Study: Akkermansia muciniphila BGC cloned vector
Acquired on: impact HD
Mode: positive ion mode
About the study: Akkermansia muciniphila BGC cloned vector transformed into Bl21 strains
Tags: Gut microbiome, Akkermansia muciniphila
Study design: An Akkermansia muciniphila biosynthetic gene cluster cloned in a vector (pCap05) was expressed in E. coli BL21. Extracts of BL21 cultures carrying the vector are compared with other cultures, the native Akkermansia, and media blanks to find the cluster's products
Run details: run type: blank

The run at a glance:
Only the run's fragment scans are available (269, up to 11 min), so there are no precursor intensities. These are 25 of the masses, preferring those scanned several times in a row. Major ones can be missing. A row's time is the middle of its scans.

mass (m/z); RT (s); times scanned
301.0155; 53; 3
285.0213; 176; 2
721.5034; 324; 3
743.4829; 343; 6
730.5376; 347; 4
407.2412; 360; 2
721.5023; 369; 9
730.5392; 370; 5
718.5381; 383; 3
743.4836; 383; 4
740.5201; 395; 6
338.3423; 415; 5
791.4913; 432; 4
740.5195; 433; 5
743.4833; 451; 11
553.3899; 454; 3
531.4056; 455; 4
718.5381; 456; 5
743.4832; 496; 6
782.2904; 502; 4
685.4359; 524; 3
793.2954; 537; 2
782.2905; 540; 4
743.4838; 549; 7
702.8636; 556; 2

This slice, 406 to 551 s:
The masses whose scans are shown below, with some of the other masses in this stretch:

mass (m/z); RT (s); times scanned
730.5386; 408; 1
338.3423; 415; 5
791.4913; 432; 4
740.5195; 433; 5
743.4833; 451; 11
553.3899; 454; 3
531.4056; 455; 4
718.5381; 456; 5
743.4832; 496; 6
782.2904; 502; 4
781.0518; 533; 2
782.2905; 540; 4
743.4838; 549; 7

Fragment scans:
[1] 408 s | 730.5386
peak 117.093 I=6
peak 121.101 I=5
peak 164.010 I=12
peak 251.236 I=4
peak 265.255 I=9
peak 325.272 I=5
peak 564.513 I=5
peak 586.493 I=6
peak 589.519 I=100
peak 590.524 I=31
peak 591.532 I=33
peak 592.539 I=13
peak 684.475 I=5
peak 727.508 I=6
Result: PE 35:2, C40H76NO8P, [M+H]+; phosphatidylethanolamine by its class-specific fragments.
Peak assignments: 121.101 = C9H13+ | 265.255 = C18H33O+ | 564.513 = C32H71NO4P+ (C8H6O4 lost) | 589.519 = C38H69O4+ (C2H8NO4P lost)

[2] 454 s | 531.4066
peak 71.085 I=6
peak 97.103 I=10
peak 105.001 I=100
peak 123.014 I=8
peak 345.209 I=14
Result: Likely formula C30H58O5S ([M+H]+, ion C30H59O5S+). Class: Carboxylic acids and derivatives.
Structure candidates for C30H58O5S [M+H]+, most likely first: Didodecyl 3,3'-sulphinylbispropionate, CCCCCCCCCCCCOC(=O)CC[S+]([O-])CCC(=O)OCCCCCCCCCCCC, p=23% | CCCCCCCCCCCCOC(=O)CCSCCC(=O)OCCCCCCC(O)CCCCC, p=12% | CCCCCCCCCCCCOC(=O)CCSCC(O)C(=O)OCCCCCCCCCCCC, p=3% | other, p=62%
Peak assignments: 71.085 = C5H11+ | 105.001 = C3H5O2S+ | 345.209 = C18H33O4S+ (C12H26O lost)

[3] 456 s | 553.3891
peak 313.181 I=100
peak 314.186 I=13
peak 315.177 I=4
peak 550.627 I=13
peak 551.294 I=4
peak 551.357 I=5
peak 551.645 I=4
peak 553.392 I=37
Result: Tentative composition C30H58NaO5S+.
Structure candidates for C30H58O5S [M+Na]+, most likely first: Didodecyl 3,3'-sulphinylbispropionate, CCCCCCCCCCCCOC(=O)CC[S+]([O-])CCC(=O)OCCCCCCCCCCCC, p=37% | other, p=63%
Peak assignments: 313.181 = C15H30NaO3S+ | 553.392 = C30H58NaO5S+ (precursor)

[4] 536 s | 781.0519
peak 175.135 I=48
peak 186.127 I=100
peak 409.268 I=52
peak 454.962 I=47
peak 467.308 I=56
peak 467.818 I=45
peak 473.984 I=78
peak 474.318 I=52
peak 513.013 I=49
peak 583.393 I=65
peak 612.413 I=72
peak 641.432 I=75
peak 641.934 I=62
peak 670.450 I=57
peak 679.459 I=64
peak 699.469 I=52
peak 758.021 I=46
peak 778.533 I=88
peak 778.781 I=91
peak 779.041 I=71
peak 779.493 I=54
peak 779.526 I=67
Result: Tentative composition C34H21O22+. Some main peaks are unassigned, so the spectrum may be mixed.

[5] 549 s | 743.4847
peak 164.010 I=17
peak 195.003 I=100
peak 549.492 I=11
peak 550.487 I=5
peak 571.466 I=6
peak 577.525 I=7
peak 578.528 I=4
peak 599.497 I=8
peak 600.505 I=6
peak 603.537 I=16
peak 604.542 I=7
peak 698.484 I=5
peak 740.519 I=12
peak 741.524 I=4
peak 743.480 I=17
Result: Likely formula C38H73O10P ([M+Na]+, ion C38H73NaO10P+).
Peak assignments: 195.003 = C3H9NaO6P+ | 549.492 = C35H65O4+ (C3H8NaO6P lost) | 603.537 = C37H72NaO4+ (CHO6P lost) | 743.480 = C38H73NaO10P+ (precursor)

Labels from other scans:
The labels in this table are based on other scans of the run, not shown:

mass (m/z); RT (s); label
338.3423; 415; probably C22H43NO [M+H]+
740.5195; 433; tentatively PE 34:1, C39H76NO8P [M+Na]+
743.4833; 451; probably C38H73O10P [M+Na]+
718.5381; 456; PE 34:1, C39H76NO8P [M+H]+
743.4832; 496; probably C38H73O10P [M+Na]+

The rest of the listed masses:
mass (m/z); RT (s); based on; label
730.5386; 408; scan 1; PE 35:2, C40H76NO8P [M+H]+
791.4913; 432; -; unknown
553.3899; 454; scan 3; tentatively C30H58NaO5S+
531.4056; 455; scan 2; probably C30H58O5S [M+H]+
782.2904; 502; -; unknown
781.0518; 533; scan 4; tentatively C34H21O22+ (the spectrum may be mixed)
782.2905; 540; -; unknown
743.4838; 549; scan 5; probably C38H73O10P [M+Na]+